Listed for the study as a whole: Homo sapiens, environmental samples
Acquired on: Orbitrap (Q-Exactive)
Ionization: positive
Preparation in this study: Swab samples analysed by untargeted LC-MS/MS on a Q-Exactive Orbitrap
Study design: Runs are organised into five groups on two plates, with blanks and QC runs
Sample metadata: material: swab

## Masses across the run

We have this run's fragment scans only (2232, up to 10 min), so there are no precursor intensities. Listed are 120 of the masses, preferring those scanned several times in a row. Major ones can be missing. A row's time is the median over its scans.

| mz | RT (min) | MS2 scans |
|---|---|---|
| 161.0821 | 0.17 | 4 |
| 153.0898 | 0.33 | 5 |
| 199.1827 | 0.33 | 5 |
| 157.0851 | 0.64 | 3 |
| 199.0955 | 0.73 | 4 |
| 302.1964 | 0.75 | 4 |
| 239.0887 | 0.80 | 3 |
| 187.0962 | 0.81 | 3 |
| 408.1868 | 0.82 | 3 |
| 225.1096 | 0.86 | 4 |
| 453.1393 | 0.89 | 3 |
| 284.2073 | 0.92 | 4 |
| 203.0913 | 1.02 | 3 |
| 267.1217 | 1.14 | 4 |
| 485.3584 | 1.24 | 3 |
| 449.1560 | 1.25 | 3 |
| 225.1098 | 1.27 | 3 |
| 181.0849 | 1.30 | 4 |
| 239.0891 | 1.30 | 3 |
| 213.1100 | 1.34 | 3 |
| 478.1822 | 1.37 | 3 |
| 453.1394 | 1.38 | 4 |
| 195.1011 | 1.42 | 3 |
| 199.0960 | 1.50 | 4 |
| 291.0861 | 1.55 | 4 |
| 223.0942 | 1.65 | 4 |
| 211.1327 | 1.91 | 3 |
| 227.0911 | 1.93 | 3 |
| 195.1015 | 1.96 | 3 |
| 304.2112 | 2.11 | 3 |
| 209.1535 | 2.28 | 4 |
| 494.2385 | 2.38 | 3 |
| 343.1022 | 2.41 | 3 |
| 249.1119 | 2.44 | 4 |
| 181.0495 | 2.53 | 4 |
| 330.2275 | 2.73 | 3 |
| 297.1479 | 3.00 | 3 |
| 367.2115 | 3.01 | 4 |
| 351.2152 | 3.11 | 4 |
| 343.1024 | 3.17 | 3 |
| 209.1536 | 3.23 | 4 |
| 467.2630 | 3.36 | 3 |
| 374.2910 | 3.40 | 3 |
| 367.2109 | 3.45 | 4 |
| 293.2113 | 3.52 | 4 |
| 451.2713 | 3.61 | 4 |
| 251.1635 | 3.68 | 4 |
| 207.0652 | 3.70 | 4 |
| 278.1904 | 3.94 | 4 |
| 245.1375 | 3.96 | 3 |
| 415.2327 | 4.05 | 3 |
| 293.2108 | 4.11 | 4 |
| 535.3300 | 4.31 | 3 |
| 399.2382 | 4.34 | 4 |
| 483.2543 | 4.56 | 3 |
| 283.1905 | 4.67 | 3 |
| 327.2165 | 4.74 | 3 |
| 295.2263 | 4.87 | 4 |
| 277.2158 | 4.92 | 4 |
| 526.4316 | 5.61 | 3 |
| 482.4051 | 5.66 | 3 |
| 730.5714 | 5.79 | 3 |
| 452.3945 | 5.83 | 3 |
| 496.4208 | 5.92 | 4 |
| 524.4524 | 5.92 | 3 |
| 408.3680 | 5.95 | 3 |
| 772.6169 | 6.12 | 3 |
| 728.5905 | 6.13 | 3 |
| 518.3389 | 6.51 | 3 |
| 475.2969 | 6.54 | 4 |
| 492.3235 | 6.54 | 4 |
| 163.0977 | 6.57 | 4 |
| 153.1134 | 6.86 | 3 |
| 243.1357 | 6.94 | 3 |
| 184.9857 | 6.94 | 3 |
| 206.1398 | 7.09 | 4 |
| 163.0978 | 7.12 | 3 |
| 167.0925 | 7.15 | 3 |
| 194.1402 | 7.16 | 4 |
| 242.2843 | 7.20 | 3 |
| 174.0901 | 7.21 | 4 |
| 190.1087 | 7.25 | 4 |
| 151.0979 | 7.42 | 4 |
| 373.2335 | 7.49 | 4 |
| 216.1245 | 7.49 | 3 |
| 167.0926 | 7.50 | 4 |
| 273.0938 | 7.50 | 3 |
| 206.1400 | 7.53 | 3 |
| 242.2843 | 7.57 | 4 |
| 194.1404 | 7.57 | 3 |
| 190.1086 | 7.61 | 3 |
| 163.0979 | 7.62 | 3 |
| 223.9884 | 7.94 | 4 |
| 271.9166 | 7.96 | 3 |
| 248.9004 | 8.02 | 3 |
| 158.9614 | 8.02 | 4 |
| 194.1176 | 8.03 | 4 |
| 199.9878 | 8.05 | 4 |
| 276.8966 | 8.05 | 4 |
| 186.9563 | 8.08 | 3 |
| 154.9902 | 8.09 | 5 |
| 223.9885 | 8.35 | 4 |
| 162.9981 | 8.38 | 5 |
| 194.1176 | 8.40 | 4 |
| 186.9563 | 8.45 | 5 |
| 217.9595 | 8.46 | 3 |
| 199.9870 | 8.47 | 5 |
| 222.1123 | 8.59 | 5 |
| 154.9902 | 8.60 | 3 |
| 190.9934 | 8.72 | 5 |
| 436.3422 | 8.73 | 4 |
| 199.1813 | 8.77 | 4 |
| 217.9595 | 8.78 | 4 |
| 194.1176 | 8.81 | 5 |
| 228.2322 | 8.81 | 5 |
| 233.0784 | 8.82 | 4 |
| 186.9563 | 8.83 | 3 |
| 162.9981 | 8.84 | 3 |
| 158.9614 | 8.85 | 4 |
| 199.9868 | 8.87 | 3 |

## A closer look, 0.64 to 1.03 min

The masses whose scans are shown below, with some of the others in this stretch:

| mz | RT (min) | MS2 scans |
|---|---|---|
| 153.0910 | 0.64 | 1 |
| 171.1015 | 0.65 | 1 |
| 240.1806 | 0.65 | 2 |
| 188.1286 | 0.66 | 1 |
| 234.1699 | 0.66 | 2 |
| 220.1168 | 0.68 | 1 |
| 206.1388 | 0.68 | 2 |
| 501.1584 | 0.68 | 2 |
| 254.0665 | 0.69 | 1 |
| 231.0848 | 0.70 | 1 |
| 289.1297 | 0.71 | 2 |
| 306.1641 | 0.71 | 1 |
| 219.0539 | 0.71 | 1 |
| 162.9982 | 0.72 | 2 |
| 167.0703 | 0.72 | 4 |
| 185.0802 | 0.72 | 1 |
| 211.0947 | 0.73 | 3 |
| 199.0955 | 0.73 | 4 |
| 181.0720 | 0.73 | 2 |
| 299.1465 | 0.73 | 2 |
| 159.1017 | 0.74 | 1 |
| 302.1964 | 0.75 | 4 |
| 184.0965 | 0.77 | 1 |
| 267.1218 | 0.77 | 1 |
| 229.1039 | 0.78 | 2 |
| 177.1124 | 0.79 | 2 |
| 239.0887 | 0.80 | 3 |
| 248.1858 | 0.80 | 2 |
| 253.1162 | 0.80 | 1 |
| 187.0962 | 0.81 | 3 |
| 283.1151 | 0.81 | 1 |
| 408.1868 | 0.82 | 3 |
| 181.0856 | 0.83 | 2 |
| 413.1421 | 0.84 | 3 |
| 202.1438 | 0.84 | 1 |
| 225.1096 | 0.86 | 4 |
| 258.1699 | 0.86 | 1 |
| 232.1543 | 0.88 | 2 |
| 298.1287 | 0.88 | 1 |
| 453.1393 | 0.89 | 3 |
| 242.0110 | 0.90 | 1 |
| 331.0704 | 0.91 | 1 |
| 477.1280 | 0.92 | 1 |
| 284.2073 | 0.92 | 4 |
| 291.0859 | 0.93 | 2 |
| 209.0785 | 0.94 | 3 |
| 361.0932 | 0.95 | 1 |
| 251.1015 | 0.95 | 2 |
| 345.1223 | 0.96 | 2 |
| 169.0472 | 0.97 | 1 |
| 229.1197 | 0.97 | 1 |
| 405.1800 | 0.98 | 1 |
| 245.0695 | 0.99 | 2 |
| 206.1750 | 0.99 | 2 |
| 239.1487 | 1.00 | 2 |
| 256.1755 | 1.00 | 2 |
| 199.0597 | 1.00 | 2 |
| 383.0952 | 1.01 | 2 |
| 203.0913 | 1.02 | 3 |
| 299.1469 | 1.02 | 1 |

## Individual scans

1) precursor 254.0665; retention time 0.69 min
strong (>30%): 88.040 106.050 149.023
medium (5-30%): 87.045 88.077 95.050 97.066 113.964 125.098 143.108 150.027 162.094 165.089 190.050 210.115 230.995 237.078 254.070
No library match. Formula candidates: C11H12NO6+, score 0.46. Precursor loses CH2O2 + H2O to 190.050. Small ions: 106.050 C3H8NO3+, 88.040 C3H6NO2+.

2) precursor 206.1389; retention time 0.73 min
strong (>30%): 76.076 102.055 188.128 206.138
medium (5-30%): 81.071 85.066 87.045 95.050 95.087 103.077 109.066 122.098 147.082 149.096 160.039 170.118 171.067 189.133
Likely Dexpanthenol, CC(C)(CO)C(O)C(=O)NCCCO or a close isomer (C9H19NO4, [M+H]+). This scan alone may not settle the call. (p = 0.73).
Candidates for C9H19NO4 [M+H]+, with the chance of each: 0.44 Dexpanthenol, CC(C)(CO)C(O)C(=O)NCCCO; 0.04 CC(O)CNC(=O)C(O)C(C)(C)CO (in silico); 0.52 other
Fragment ions: 76.076 C3H10NO+; 95.050 C6H7O+; 102.055 C4H8NO2+; 170.118 C9H16NO2+ (2 H2O lost); 188.128 C9H18NO3+ (H2O lost); 206.138 precursor

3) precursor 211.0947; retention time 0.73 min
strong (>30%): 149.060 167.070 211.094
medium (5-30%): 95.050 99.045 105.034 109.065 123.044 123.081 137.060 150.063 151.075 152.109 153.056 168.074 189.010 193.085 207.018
Ion formula probably C9H16NaO4+. This scan alone may not settle the call.

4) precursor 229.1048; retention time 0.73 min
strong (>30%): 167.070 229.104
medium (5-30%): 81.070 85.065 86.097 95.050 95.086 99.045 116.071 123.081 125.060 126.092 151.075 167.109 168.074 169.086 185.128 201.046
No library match. No confident formula. Small ions: 126.092 C7H12NO+, 86.097 C5H12N+, 85.065 C5H9O+.

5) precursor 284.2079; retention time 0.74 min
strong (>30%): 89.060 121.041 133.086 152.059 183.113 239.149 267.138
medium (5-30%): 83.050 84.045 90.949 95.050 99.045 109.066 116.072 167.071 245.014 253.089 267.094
Likely formula C12H26O6 ([M+NH4]+, ion C12H30NO6+). This scan alone may not settle the call. (p = 0.82).
Candidates for C12H26O6 [M+NH4]+, with the chance of each: 0.44 3,6,9,12,15-Pentaoxaheptadecan-1-ol, CCOCCOCCOCCOCCOCCO; 0.56 other
Fragment ions: 83.050 C5H7O+; 89.060 C4H9O2+; 95.050 C6H7O+; 99.045 C5H7O2+; 109.066 C7H9O+; 133.086 C6H13O3+; 239.149 C10H23O6+ (C2H7N lost)

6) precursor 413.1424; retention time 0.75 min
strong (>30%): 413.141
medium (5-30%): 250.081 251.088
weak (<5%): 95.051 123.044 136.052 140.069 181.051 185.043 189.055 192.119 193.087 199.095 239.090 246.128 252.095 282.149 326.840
[M+Na]+ of C17H26O10; a weak lead is COc1cc(CC(O)CO)cc(OC)c1OC1OC(CO)C(O)C(O)C1O or something close to it. (p = 0.66).
Fragment ions: 123.044 C7H7O2+; 136.052 C8H8O2+•; 185.043 C6H10NaO5+; 189.055 C11H9O3+; 193.087 C11H13O3+; 199.095 C8H16NaO4+; 239.090 C10H16NaO5+; 250.081 C11H15NaO5+•; 251.088 C11H16NaO5+; 413.141 precursor

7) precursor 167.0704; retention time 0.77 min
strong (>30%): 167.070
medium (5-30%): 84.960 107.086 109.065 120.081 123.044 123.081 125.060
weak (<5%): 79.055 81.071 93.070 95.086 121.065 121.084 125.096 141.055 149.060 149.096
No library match. No confident formula. Precursor loses H2O to 149.060, C2H2O to 125.060, CH2O2 to 121.065, C3H2O3 to 81.071. Small ions: 125.060 C7H9O2+, 123.044 C7H7O2+, 121.065 C8H9O+, 109.065 C7H9O+, 107.086 C8H11+, 95.086 C7H11+, 93.070 C7H9+, 81.071 C6H9+, 79.055 C6H7+.

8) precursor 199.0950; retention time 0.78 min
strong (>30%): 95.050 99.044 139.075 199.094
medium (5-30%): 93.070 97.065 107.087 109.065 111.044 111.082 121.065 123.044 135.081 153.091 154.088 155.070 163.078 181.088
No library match. No confident formula. Precursor loses CH2O2 to 153.091, C2H4O2 to 139.075. Small ions: 123.044 C7H7O2+, 121.065 C8H9O+, 111.044 C6H7O2+, 109.065 C7H9O+, 99.044 C5H7O2+, 97.065 C6H9O+, 95.050 C6H7O+, 93.070 C7H9+.

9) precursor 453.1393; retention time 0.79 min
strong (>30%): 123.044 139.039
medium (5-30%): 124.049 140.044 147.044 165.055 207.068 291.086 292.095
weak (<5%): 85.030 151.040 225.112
[M+H]+ of C21H24O11; a weak lead is Catechin 7-O-glucopyranoside, OCC1OC(Oc2cc(O)c3c(c2)OC(c2ccc(O)c(O)c2)C(O)C3)C(O)C(O)C1O or something close to it. (p = 0.50).
Fragment ions: 123.044 C7H7O2+; 139.039 C7H7O3+; 147.044 C9H7O2+; 165.055 C9H9O3+; 291.086 C15H15O6+

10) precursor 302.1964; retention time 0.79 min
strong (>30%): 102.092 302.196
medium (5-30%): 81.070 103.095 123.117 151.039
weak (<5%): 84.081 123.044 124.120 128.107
Likely CC1(C)CC(OC(=O)CCC(=O)O)CC(C)(C)N1CCO (C15H27NO5, [M+H]+). (p = 0.71).
Candidates for C15H27NO5 [M+H]+, with the chance of each: 0.71 CC1(C)CC(OC(=O)CCC(=O)O)CC(C)(C)N1CCO; 0.29 other
Fragment ions: 81.070 C6H9+; 102.092 C5H12NO+; 123.044 C7H7O2+; 123.117 C9H15+; 128.107 C7H14NO+; 151.039 C8H7O3+; 302.196 precursor

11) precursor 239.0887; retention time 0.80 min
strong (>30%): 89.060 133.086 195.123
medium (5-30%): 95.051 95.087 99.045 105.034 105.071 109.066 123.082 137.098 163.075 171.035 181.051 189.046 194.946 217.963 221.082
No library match. No confident formula. Small ions: 99.045 C5H7O2+, 89.060 C4H9O2+.

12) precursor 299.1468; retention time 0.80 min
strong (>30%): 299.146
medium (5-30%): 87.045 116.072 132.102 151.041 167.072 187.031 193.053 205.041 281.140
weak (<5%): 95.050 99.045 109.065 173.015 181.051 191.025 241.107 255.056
Ion formula probably C13H24NaO6+. This scan alone may not settle the call.

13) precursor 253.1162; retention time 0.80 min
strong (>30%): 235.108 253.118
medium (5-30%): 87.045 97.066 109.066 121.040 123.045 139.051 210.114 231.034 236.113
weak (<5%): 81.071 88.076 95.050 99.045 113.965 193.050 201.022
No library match. No confident formula. Small ions: 109.066 C7H9O+, 99.045 C5H7O2+, 95.050 C6H7O+, 88.076 C4H10NO+, 87.045 C4H7O2+.

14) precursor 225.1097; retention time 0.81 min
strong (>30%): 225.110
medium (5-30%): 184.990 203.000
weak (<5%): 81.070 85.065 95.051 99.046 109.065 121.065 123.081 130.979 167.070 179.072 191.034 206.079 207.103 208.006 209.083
Ion formula probably C10H18NaO4+. This scan alone may not settle the call.

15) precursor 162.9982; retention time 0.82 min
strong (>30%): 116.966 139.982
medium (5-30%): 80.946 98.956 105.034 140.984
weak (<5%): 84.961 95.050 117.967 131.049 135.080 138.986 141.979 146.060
Reads as inorganic or metal-containing ion. (p = 0.80)

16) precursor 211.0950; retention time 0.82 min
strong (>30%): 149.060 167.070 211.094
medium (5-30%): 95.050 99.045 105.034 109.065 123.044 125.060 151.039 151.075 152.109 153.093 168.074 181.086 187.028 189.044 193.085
Ion formula probably C11H15O4+. This scan alone may not settle the call. (p = 0.83).
Fragment ions: 95.050 C6H7O+; 99.045 C5H7O2+; 105.034 C7H5O+; 109.065 C7H9O+; 123.044 C7H7O2+ (C4H8O2 lost); 125.060 C7H9O2+ (C4H6O2 lost); 149.060 C9H9O2+ (C2H6O2 lost); 151.039 C8H7O3+ (C3H8O lost); 151.075 C9H11O2+ (C2H4O2 lost); 167.070 C9H11O3+ (C2H4O lost); 181.086 C10H13O3+ (CH2O lost)

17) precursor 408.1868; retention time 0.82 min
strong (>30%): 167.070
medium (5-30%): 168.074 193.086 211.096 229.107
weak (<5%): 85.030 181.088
Elutes with scan 6, and together they fit one molecule, C17H26O10, as [M+Na]+ there and [M+NH4]+ here. [M+NH4]+ of C17H26O10; a weak lead is COc1cc(CC(O)CO)cc(OC)c1OC1OC(CO)C(O)C(O)C1O or something close to it. (p = 0.53).
Fragment ions: 167.070 C9H11O3+; 193.086 C11H13O3+; 211.096 C11H15O4+; 229.107 C11H17O5+

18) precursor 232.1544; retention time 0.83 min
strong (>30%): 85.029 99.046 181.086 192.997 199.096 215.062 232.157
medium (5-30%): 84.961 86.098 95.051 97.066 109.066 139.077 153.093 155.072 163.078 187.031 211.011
Composition C11H22NO4+; not identified further. This scan alone may not settle the call. Some main peaks are unassigned, so the spectrum may be mixed.

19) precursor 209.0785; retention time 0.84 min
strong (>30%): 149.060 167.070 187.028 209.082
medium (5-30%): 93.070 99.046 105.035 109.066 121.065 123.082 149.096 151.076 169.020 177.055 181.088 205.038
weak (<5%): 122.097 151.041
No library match. No confident formula. Small ions: 93.070 C7H9+.

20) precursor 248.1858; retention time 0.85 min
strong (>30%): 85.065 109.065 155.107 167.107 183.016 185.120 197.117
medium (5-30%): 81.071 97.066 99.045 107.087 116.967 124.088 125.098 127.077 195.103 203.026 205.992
Likely formula C12H22O4 ([M+NH4]+, ion C12H26NO4+).

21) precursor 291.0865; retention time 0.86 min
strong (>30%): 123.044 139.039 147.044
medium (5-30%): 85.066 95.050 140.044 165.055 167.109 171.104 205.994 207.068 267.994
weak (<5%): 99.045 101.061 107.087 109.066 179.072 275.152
Likely epicatechin, Oc1cc(O)c2c(c1)OC(c1ccc(O)c(O)c1)C(O)C2 or a close isomer (C15H14O6, [M+H]+). (p = 0.72).
Candidates for C15H14O6 [M+H]+, with the chance of each: 0.49 epicatechin, Oc1cc(O)c2c(c1)OC(c1ccc(O)c(O)c1)C(O)C2; 0.03 Oc1cc(O)c(CC2OC2c2ccc(O)c(O)c2)c(O)c1; 0.48 other
Fragment ions: 107.087 C8H11+; 109.066 C7H9O+; 123.044 C7H7O2+; 139.039 C7H7O3+; 147.044 C9H7O2+; 165.055 C9H9O3+

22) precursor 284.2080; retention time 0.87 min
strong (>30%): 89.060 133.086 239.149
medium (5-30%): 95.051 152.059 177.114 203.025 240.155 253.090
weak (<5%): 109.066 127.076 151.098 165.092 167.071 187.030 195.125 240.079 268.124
Likely formula C12H26O6 ([M+NH4]+, ion C12H30NO6+). This scan alone may not settle the call. (p = 0.76).
Fragment ions: 89.060 C4H9O2+; 133.086 C6H13O3+; 239.149 C10H23O6+ (C2H7N lost)

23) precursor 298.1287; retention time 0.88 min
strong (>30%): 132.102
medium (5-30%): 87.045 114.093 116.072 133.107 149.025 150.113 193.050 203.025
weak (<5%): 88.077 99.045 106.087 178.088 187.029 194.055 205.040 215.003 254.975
Likely formula C14H19NO6 ([M+H]+, ion C14H20NO6+). (p = 0.84). Likely class: Carboxylic acids and derivatives. This scan alone may not settle the call.
Candidates for C14H19NO6 [M+H]+, with the chance of each: 0.19 O=C(O)C(Cc1ccccc1)NCC1(O)OCC(O)C1O; 0.16 O=C(O)C(Cc1ccccc1)NCC(=O)C(O)C(O)CO; 0.65 other
Fragment ions: 87.045 C4H7O2+; 132.102 C6H14NO2+; 150.113 C6H16NO3+; 193.050 C10H9O4+

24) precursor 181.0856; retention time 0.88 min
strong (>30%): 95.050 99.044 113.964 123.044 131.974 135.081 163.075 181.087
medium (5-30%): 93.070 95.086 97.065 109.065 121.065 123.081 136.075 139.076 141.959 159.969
Ion formula probably C10H13O3+. (p = 0.67).
Fragment ions: 93.070 C7H9+ (C3H4O3 lost); 95.050 C6H7O+ (C4H6O2 lost); 95.086 C7H11+ (C3H2O3 lost); 97.065 C6H9O+ (C4H4O2 lost); 99.044 C5H7O2+ (C5H6O lost); 109.065 C7H9O+ (C3H4O2 lost); 121.065 C8H9O+ (C2H4O2 lost); 123.044 C7H7O2+ (C3H6O lost); 139.076 C8H11O2+ (C2H2O lost); 163.075 C10H11O2+ (H2O lost); 181.087 precursor

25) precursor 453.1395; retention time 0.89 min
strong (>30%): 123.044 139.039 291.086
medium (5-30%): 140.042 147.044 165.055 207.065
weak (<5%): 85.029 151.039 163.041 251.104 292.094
[M+H]+ of C21H24O11; a weak lead is Catechin 7-O-glucopyranoside, OCC1OC(Oc2cc(O)c3c(c2)OC(c2ccc(O)c(O)c2)C(O)C3)C(O)C(O)C1O or something close to it. (p = 0.50).
Fragment ions: 123.044 C7H7O2+; 139.039 C7H7O3+; 147.044 C9H7O2+; 165.055 C9H9O3+; 207.065 C11H11O4+; 291.086 C15H15O6+

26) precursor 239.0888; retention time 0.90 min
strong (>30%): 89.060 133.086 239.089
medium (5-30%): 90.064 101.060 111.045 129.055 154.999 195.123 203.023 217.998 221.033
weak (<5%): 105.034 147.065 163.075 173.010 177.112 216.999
Likely formula C10H16O5 ([M+Na]+, ion C10H16NaO5+). This scan alone may not settle the call. (p = 0.77).
Fragment ions: 89.060 C4H9O2+; 101.060 C5H9O2+; 111.045 C6H7O2+; 129.055 C6H9O3+; 133.086 C6H13O3+; 163.075 C10H11O2+; 239.089 precursor

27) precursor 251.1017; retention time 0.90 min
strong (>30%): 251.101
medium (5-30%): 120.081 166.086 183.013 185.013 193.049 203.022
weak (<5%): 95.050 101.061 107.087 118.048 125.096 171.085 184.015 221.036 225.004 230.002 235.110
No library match. No confident formula. Small ions: 120.081 C8H10N+.

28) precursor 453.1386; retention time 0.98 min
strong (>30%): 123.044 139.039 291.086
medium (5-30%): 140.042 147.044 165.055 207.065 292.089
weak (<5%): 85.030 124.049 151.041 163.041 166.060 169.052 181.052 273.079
[M+H]+ of C21H24O11; a weak lead is Catechin 7-O-glucopyranoside, OCC1OC(Oc2cc(O)c3c(c2)OC(c2ccc(O)c(O)c2)C(O)C3)C(O)C(O)C1O or something close to it. (p = 0.50).
Fragment ions: 123.044 C7H7O2+; 139.039 C7H7O3+; 147.044 C9H7O2+; 165.055 C9H9O3+; 207.065 C11H11O4+; 291.086 C15H15O6+

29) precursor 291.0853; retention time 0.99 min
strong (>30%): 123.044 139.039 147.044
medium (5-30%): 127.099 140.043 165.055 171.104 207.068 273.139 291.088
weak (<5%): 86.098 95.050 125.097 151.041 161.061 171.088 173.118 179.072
Tentatively epicatechin, Oc1cc(O)c2c(c1)OC(c1ccc(O)c(O)c1)C(O)C2 (C15H14O6, [M+H]+). This scan alone may not settle the call. (p = 0.57).
Candidates for C15H14O6 [M+H]+, with the chance of each: 0.57 epicatechin, Oc1cc(O)c2c(c1)OC(c1ccc(O)c(O)c1)C(O)C2; 0.03 Oc1cc(O)c(CC2OC2c2ccc(O)c(O)c2)c(O)c1; 0.03 2-(2,3-dihydroxyphenyl)-3,4-dihydro-2H-chromene-3,5,7-triol, Oc1cc(O)c2c(c1)OC(c1cccc(O)c1O)C(O)C2; 0.37 other
Fragment ions: 95.050 C6H7O+; 123.044 C7H7O2+; 139.039 C7H7O3+; 147.044 C9H7O2+; 165.055 C9H9O3+; 291.088 precursor

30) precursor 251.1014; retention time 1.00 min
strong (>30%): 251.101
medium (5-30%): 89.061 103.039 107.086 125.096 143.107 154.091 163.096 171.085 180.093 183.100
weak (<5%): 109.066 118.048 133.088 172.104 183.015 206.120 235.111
Ion formula probably C10H16N2NaO4+. This scan alone may not settle the call.

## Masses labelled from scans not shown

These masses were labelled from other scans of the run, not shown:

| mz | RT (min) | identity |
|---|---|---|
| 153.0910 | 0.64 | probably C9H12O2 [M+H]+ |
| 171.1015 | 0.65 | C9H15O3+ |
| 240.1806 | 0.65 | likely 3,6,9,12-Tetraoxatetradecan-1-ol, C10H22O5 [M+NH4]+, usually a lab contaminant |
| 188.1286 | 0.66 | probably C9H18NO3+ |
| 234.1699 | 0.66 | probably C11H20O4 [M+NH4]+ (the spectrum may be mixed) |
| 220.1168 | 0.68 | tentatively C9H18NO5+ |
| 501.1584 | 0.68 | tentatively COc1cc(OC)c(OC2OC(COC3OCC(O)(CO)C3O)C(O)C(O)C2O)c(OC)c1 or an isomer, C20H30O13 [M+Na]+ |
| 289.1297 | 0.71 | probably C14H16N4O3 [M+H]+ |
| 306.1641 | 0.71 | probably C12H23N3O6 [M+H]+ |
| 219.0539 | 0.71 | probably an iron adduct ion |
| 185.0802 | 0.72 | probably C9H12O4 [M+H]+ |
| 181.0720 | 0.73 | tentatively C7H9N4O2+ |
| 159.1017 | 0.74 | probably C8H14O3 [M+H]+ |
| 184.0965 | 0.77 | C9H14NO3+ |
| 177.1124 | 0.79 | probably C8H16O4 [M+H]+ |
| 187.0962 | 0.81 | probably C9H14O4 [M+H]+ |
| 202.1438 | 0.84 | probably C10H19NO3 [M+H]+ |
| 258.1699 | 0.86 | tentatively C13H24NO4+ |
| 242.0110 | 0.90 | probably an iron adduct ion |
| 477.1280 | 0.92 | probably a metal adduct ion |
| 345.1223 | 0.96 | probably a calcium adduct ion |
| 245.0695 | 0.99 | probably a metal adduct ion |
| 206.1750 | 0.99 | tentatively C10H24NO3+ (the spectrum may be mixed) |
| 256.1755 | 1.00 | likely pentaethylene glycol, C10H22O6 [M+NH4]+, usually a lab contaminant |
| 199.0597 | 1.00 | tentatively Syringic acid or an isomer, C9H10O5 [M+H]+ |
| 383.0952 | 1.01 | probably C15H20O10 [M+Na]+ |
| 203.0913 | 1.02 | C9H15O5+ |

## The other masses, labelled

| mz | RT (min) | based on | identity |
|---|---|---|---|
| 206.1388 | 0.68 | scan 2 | likely Dexpanthenol or an isomer, C9H19NO4 [M+H]+ |
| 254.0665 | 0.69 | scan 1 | unknown |
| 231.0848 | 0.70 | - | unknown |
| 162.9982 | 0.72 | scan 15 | probably an inorganic or metal-containing ion |
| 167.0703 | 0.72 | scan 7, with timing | probably [M+H-H2O]+ of the molecule that gives 185.0802 (C9H12O4) |
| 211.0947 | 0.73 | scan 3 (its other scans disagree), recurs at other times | tentatively C9H16NaO4+ (perhaps background, or a peak's tail) |
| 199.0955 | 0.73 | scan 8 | unknown |
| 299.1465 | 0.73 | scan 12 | tentatively C13H24NaO6+ |
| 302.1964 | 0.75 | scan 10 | likely CC1(C)CC(OC(=O)CCC(=O)O)CC(C)(C)N1CCO, C15H27NO5 [M+H]+, usually a lab contaminant |
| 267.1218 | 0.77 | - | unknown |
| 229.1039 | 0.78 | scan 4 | unknown |
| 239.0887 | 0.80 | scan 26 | probably C10H16O5 [M+Na]+ |
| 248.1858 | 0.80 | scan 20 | probably C12H22O4 [M+NH4]+ |
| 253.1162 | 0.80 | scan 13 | unknown |
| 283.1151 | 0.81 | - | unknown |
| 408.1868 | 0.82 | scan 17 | tentatively COc1cc(CC(O)CO)cc(OC)c1OC1OC(CO)C(O)C(O)C1O or an isomer, C17H26O10 [M+NH4]+ |
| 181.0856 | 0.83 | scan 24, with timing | probably [M+H-2H2O]+ of the molecule that gives 239.0887 (C10H16O5) |
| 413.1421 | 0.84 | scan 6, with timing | probably [M+Na]+ of the molecule that gives 408.1868 (tentatively COc1cc(CC(O)CO)cc(OC)c1OC1OC(CO)C(O)C(O)C1O or an isomer) |
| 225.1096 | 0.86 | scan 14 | tentatively C10H18NaO4+ |
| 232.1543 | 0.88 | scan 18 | probably C11H22NO4+ (the spectrum may be mixed) |
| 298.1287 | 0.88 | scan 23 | probably C14H19NO6 [M+H]+ |
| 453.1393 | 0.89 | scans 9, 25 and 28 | tentatively Catechin 7-O-glucopyranoside or an isomer, C21H24O11 [M+H]+ |
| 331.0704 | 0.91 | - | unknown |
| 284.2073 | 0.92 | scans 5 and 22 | probably C12H26O6 [M+NH4]+ |
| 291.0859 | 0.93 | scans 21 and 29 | likely epicatechin or an isomer, C15H14O6 [M+H]+ |
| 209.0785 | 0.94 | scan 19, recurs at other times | unknown (perhaps background, or a peak's tail) |
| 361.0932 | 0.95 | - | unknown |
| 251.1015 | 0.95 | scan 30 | tentatively C10H16N2NaO4+ |
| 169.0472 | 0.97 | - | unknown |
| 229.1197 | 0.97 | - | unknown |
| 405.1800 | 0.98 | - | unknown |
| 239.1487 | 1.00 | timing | probably [M+H]+ of the molecule that gives 256.1755 (likely pentaethylene glycol), usually a lab contaminant |
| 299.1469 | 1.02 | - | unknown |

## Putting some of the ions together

- At 0.72 min, 2 masses probably come from one molecule, C9H12O4: 185.0802 [M+H]+ and 167.0703 [M+H-H2O]+.
- At 0.80 min, 2 masses probably come from one molecule, C10H16O5: 239.0887 [M+Na]+ and 181.0856 [M+H-2H2O]+.
- At 0.82 min, 2 masses probably come from one molecule, tentatively COc1cc(CC(O)CO)cc(OC)c1OC1OC(CO)C(O)C(O)C1O or an isomer (C17H26O10): 408.1868 [M+NH4]+ and 413.1421 [M+Na]+.
- At 1.00 min, 2 masses probably come from one molecule, likely pentaethylene glycol (C10H22O6), usually a lab contaminant: 256.1755 [M+NH4]+ and 239.1487 [M+H]+.